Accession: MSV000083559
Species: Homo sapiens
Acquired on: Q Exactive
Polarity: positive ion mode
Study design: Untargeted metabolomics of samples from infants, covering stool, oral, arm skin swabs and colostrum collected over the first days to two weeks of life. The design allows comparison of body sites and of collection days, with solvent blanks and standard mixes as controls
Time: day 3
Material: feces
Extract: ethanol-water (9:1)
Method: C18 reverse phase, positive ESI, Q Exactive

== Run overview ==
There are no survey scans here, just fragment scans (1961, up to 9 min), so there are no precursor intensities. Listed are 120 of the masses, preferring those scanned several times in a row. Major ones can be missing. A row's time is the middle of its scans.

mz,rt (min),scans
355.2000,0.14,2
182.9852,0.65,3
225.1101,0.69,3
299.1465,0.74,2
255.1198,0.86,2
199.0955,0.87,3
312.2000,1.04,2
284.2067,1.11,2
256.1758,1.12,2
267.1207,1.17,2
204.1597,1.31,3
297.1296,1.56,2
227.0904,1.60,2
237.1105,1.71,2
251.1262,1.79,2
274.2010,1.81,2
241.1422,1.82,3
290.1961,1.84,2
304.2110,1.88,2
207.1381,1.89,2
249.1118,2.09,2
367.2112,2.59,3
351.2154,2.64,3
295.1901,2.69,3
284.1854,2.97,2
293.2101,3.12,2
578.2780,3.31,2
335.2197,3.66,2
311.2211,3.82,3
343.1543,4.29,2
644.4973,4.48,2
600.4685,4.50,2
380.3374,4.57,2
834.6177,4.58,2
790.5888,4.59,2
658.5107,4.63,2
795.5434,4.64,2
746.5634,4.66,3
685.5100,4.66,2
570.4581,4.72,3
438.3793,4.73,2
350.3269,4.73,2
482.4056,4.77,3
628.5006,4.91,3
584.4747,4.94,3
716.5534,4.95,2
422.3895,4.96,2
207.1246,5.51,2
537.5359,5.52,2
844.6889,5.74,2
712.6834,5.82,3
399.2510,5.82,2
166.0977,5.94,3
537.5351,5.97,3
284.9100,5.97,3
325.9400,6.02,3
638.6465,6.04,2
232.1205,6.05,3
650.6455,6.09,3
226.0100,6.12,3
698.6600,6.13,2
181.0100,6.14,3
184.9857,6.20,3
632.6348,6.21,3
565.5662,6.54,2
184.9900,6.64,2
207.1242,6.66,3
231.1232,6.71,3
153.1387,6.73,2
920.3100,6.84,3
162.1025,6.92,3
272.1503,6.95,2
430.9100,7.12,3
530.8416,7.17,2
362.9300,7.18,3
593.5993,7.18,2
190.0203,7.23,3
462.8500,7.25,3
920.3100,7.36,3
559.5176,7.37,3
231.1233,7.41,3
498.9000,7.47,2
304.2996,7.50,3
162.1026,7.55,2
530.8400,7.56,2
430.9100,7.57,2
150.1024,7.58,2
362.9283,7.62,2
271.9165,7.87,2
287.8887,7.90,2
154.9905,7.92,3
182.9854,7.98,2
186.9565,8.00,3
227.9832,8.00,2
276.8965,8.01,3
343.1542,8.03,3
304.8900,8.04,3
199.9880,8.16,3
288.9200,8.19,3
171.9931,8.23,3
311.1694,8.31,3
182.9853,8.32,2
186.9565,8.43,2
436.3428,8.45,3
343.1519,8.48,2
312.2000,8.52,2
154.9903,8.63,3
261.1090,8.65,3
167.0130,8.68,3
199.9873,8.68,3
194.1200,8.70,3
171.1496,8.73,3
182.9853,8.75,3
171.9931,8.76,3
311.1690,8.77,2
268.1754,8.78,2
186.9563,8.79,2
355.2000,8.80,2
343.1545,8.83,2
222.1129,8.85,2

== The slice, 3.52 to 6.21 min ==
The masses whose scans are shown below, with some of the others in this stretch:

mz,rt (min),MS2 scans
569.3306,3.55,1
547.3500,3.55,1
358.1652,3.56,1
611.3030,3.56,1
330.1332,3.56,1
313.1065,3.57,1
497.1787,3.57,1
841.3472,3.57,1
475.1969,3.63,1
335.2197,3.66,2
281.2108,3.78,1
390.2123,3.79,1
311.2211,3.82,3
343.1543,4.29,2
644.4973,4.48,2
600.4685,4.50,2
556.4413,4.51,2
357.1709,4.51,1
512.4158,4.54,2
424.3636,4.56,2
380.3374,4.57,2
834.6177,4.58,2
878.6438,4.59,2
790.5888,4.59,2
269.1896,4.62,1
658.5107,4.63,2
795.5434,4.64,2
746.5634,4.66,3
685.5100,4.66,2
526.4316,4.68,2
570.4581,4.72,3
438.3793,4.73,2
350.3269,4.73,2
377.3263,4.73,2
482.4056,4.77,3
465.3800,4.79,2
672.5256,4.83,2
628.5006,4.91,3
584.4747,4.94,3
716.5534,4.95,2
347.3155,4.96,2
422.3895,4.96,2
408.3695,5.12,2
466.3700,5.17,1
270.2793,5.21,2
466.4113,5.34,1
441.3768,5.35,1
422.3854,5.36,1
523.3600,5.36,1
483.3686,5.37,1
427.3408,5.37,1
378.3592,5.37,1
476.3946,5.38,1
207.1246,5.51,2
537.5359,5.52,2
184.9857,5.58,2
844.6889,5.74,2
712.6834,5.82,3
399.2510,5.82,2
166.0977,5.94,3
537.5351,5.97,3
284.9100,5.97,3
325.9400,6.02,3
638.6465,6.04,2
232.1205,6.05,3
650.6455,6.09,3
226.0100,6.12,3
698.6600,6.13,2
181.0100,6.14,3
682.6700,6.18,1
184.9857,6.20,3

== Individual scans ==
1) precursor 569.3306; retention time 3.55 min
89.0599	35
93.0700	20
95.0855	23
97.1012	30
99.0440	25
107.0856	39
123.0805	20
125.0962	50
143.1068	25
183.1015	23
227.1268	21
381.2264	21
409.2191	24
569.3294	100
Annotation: Ion C28H50NaO10+, likely [M+Na]+ of C28H50O10; structure open. This ion alone may not settle the call.

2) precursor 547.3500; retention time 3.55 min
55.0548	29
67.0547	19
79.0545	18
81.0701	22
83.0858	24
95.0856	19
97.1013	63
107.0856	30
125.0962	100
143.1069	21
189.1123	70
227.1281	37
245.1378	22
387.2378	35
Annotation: Elutes with scan 1, and together they fit one molecule, C28H50O10, as [M+Na]+ there and [M+H]+ here. So this ion is probably C28H51O10+.

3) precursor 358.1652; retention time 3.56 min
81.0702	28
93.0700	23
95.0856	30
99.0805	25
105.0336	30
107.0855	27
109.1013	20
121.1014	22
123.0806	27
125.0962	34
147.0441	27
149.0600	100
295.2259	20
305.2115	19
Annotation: Tentative composition C20H24NO5+.

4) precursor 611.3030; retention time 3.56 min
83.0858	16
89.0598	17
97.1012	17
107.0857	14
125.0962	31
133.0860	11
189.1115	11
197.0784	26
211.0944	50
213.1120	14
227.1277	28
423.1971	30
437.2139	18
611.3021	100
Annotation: Tentative composition C29H48NaO12+.

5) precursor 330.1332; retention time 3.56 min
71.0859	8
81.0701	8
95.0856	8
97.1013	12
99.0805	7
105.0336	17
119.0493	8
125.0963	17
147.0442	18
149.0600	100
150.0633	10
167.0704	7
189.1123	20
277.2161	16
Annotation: Tentative composition C18H20NO5+. This ion alone may not settle the call.

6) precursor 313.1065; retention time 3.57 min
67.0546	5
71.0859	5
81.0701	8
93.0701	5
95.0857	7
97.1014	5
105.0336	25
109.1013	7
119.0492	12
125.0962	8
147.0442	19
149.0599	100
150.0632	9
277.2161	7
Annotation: Fragments: 149.0599 C9H9O2+, 105.0336 C7H5O+. Ion C18H17O5+, likely [M+H]+ of C18H16O5; structure open.

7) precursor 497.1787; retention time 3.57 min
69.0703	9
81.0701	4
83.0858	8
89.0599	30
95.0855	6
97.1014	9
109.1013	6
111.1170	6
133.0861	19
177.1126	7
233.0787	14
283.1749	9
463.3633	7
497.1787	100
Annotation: Ion C25H30NaO9+, likely [M+Na]+ of C25H30O9; structure open. This scan alone may not settle the call.

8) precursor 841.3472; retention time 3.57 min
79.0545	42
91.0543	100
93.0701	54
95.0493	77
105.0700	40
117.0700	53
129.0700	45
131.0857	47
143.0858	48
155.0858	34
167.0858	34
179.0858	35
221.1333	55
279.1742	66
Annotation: By mass alone: 143.0858 C11H11+, 131.0857 C10H11+, 117.0700 C9H9+, 93.0701 C7H9+, 91.0543 C7H7+.

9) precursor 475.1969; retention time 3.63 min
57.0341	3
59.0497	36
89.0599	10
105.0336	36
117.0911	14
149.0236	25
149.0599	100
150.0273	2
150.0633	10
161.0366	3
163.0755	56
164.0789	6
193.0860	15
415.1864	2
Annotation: Appears at about the same time as scan 7, and together they fit one molecule, C25H30O9, as [M+Na]+ there and [M+H]+ here. [M+H]+ of C25H30O9; a weak lead is O=C(OCCOCCOCCOCCOCCOC(=O)c1ccccc1)C(=O)c1ccccc1 or something close to it.
Candidates for C25H30O9 [M+H]+, with the chance of each:
O=C(OCCOCCOCCOCCOCCOC(=O)c1ccccc1)C(=O)c1ccccc1: 0.16
other: 0.84

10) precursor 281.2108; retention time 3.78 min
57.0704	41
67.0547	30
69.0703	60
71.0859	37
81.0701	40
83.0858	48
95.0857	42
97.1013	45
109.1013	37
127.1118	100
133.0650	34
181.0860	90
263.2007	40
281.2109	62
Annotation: Assigned product ions: 181.0860 C10H13O3+, 127.1118 C8H15O+. Ion formula C17H29O3+; adduct and structure open.

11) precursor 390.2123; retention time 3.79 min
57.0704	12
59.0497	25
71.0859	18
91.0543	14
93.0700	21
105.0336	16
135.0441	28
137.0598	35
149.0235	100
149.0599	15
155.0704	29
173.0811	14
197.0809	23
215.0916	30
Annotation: Ion C18H32NO8+, likely [M+NH4]+ of C18H28O8; structure open.

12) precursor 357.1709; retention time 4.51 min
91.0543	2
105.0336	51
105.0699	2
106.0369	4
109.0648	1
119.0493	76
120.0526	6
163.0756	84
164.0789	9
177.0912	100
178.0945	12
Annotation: Ion C21H25O5+, likely [M+H]+ of C21H24O5; structure open. Likely class: Benzene and substituted derivatives.

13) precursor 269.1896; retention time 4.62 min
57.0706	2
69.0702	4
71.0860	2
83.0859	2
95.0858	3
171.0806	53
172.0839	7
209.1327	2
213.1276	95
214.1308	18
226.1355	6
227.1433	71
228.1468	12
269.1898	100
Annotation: Ion formula C19H25O+; adduct and structure open.

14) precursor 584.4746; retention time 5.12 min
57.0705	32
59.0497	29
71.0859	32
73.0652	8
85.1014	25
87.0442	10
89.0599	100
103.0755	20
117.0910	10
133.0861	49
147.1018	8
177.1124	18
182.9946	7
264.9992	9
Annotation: Assigned ions: 133.0861 C6H13O3+, 89.0599 C4H9O2+, 71.0859 C5H11+, 57.0705 C4H9+. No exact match. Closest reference: Polidocanol, CCCCCCCCCCCCOCCOCCOCCOCCOCCOCCOCCOCCOCCO ([M+NH4]+ 600.4681), shifted by -15.9949 (-O). Likely C30H62O9, observed as [M+NH4]+. The link is tentative.

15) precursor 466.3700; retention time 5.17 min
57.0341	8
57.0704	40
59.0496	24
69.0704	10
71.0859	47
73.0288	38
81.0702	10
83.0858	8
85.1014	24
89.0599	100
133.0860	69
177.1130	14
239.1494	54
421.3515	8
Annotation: Ion C24H52NO7+, likely [M+NH4]+ of C24H48O7; structure open.
Candidates for C24H48O7 [M+NH4]+, with the chance of each:
CCCCCCCCCCCCCC(=O)OCCOCCOCCOCCOCCO: 0.35
other: 0.65

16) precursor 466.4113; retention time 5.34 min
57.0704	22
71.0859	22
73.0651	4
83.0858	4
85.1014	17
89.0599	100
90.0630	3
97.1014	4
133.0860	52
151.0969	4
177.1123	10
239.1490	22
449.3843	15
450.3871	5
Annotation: Mass differences fit NH3 to 449.3843. Peaks explained: 449.3843 C25H53O6+, 239.1490 C10H23O6+, 85.1014 C6H13+, 73.0651 C4H9O+, 71.0859 C5H11+, 57.0704 C4H9+. [M+NH4]+ of C25H52O6; a weak lead is CCCCCCCCCCCCCCCOCCOCCOCCOCCOCCO or something close to it. Likely class: Organooxygen compounds.

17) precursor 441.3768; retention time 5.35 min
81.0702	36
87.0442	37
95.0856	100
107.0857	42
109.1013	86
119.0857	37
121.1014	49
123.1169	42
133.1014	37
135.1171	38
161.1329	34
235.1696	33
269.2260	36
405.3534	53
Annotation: By mass alone: 123.1169 C9H15+, 121.1014 C9H13+, 109.1013 C8H13+, 107.0857 C8H11+, 95.0856 C7H11+.

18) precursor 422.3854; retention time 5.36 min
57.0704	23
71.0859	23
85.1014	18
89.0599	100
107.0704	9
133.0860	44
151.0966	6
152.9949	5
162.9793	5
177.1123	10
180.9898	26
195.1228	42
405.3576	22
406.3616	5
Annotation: Mass differences fit NH3 to 405.3576. [M+NH4]+ of C23H48O5; a weak lead is 2-[2-[2-(2-pentadecoxyethoxy)ethoxy]ethoxy]ethanol, CCCCCCCCCCCCCCCOCCOCCOCCOCCO or something close to it. Likely class: Organooxygen compounds.

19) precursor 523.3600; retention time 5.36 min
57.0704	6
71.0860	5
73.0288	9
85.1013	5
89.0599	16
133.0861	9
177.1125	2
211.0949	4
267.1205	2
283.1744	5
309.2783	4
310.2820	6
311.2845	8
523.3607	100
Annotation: Tentative composition C28H52NaO7+.

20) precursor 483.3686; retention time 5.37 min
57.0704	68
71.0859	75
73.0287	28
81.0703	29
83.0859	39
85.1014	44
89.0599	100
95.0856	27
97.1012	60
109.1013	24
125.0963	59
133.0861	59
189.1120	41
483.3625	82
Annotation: Formula candidates: C28H51O6+ 0.75. The first would be C28H50O6 as [M+H]+. If C28H51O6+: fragment formulas: 97.1012 C7H13+, 71.0859 C5H11+, 57.0704 C4H9+.

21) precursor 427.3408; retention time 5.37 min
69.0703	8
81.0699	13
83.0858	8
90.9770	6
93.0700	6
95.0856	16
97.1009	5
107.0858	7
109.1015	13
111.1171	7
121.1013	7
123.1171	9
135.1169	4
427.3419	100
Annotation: Elutes with scan 18, and the two masses fit one molecule, C23H48O5, as [M+NH4]+ there and [M+Na]+ here. From this scan alone: Formula candidates: C25H47O5+ 0.64. The first would be C25H46O5 as [M+H]+. If C25H47O5+: peaks explained: 95.0856 C7H11+, 81.0699 C6H9+.

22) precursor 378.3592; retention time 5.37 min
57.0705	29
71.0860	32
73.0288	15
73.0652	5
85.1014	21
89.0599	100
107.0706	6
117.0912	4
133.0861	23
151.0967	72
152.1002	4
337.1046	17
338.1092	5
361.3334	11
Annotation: Mass differences fit NH3 to 361.3334. Peaks explained: 151.0967 C6H15O4+, 71.0860 C5H11+, 57.0705 C4H9+. [M+NH4]+ of C21H44O4; a weak lead is 2-[2-(2-pentadecoxyethoxy)ethoxy]ethanol, CCCCCCCCCCCCCCCOCCOCCOCCO or something close to it. Likely class: Organooxygen compounds.

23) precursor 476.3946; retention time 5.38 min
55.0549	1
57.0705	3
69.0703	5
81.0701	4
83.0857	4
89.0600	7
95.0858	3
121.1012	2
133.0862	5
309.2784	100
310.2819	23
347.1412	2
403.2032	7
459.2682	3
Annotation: Ion formula C26H54NO6+; adduct and structure open. This scan alone may not settle the call. Some main peaks are unassigned, so the spectrum may be mixed.

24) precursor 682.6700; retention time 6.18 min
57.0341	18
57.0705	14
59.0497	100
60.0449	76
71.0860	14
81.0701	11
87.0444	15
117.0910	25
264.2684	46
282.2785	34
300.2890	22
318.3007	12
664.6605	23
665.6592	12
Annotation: Assigned ions: 282.2785 C18H36NO+, 264.2684 C18H34N+, 60.0449 C2H6NO+, 59.0497 C3H7O+. Ion C43H88NO4+, likely [M+H]+ of C43H87NO4; structure open. Likely class: Sphingolipids.

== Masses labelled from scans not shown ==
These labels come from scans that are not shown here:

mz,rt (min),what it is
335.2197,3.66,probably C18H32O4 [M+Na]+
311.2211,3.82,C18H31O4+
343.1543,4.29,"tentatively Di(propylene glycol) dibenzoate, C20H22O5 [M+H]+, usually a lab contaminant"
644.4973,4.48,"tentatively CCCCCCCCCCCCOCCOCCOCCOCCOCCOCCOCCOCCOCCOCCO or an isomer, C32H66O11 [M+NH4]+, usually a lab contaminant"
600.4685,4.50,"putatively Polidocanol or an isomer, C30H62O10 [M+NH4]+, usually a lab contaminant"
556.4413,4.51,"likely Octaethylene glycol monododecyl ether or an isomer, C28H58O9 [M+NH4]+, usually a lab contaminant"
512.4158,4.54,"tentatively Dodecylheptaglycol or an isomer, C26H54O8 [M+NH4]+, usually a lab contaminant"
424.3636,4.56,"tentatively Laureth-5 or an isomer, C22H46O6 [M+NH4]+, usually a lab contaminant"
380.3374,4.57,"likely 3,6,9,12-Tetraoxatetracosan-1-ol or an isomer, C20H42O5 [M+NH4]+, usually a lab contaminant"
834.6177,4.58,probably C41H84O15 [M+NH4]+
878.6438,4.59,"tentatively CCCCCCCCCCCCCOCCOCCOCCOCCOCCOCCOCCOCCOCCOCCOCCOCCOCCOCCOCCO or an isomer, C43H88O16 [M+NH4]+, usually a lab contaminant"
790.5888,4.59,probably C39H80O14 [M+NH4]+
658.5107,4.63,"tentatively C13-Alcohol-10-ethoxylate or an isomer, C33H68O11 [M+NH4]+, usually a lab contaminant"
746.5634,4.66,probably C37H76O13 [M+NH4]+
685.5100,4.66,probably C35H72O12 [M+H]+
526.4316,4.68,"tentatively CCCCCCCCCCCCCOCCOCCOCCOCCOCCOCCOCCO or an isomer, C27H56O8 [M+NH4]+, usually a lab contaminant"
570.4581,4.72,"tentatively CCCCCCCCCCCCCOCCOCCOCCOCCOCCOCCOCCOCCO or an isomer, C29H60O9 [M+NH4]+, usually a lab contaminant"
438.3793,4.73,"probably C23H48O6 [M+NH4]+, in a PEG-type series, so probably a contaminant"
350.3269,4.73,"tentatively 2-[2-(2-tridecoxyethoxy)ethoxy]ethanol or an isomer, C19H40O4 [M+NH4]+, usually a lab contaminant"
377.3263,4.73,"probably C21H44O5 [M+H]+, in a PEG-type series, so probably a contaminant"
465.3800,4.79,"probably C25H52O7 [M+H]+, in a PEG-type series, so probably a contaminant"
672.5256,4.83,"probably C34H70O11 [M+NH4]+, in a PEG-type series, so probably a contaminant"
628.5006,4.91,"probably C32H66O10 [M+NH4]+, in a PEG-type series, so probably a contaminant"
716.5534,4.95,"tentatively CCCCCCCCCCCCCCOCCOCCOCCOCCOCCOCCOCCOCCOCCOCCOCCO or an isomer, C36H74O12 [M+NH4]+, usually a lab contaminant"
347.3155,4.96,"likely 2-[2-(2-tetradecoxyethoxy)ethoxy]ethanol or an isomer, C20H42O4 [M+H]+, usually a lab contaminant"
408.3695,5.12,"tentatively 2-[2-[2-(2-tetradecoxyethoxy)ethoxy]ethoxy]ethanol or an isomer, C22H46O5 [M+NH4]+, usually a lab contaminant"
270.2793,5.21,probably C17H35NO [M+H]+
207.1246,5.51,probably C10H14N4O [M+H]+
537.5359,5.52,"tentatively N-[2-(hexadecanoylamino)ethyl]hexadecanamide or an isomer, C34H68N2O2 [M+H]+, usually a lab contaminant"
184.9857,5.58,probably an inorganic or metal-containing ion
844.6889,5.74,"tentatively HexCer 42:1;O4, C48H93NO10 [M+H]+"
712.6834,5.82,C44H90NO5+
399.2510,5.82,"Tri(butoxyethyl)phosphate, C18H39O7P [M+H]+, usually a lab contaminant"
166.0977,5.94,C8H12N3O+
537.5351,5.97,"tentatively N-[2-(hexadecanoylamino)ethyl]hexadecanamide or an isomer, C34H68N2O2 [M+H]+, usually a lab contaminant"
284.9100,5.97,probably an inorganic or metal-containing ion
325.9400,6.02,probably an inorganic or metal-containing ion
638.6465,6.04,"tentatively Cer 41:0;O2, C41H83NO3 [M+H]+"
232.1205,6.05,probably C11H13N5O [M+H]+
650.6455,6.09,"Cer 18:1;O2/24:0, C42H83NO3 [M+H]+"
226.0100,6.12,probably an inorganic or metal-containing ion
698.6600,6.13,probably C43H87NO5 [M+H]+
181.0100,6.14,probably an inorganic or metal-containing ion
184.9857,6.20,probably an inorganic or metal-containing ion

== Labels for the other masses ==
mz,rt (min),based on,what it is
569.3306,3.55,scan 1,probably C28H50O10 [M+Na]+
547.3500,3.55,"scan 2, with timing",probably [M+H]+ of the molecule that gives 569.3306 (C28H50O10)
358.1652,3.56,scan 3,tentatively C20H24NO5+
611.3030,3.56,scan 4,tentatively C29H48NaO12+
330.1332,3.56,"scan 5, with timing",probably [M+NH4]+ of the molecule that gives 313.1065 (C18H16O5)
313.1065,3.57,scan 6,probably C18H16O5 [M+H]+
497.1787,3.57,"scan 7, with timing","probably [M+Na]+ of the molecule that gives 475.1969 (C25H30O9), usually a lab contaminant"
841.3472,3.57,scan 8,unknown
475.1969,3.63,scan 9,"tentatively O=C(OCCOCCOCCOCCOCCOC(=O)c1ccccc1)C(=O)c1ccccc1 or an isomer, C25H30O9 [M+H]+, usually a lab contaminant"
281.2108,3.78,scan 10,C17H29O3+
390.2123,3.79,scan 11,probably C18H28O8 [M+NH4]+
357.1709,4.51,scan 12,probably C21H24O5 [M+H]+
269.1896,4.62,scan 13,C19H25O+
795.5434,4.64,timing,probably [M+Na]+ of the molecule that gives 790.5888 (C39H80O14)
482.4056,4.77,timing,"probably [M+NH4]+ of the molecule that gives 465.3800 (C25H52O7), in a PEG-type series, so probably a contaminant"
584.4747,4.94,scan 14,"probably C30H62O9 [M+NH4]+, in a PEG-type series, so probably a contaminant"
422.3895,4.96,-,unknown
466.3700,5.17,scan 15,probably C24H48O7 [M+NH4]+
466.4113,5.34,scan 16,"tentatively CCCCCCCCCCCCCCCOCCOCCOCCOCCOCCO or an isomer, C25H52O6 [M+NH4]+, usually a lab contaminant"
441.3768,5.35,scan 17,unknown
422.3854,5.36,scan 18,"tentatively 2-[2-[2-(2-pentadecoxyethoxy)ethoxy]ethoxy]ethanol or an isomer, C23H48O5 [M+NH4]+, usually a lab contaminant"
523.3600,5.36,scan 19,tentatively C28H52NaO7+
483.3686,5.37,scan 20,unknown
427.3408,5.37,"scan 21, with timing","probably [M+Na]+ of the molecule that gives 422.3854 (C23H48O5), usually a lab contaminant"
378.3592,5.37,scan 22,"tentatively 2-[2-(2-pentadecoxyethoxy)ethoxy]ethanol or an isomer, C21H44O4 [M+NH4]+, usually a lab contaminant"
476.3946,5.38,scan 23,probably C26H54NO6+ (the spectrum may be mixed)
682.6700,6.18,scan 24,probably C43H87NO4 [M+H]+

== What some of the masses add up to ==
- At 3.55 min, 2 masses probably come from one molecule, C28H50O10: 569.3306 [M+Na]+ and 547.3500 [M+H]+.
- At 3.57 min, 2 masses probably come from one molecule, C18H16O5: 313.1065 [M+H]+ and 330.1332 [M+NH4]+.
- At 3.63 min, 2 masses probably come from one molecule, tentatively O=C(OCCOCCOCCOCCOCCOC(=O)c1ccccc1)C(=O)c1ccccc1 or an isomer (C25H30O9), usually a lab contaminant: 475.1969 [M+H]+ and 497.1787 [M+Na]+.
- At 4.59 min, 2 masses probably come from one molecule, C39H80O14: 790.5888 [M+NH4]+ and 795.5434 [M+Na]+.
- At 4.79 min, 2 masses probably come from one molecule, C25H52O7, in a PEG-type series, so probably a contaminant: 465.3800 [M+H]+ and 482.4056 [M+NH4]+.
- At 5.36 min, 2 masses probably come from one molecule, tentatively 2-[2-[2-(2-pentadecoxyethoxy)ethoxy]ethoxy]ethanol or an isomer (C23H48O5), usually a lab contaminant: 422.3854 [M+NH4]+ and 427.3408 [M+Na]+.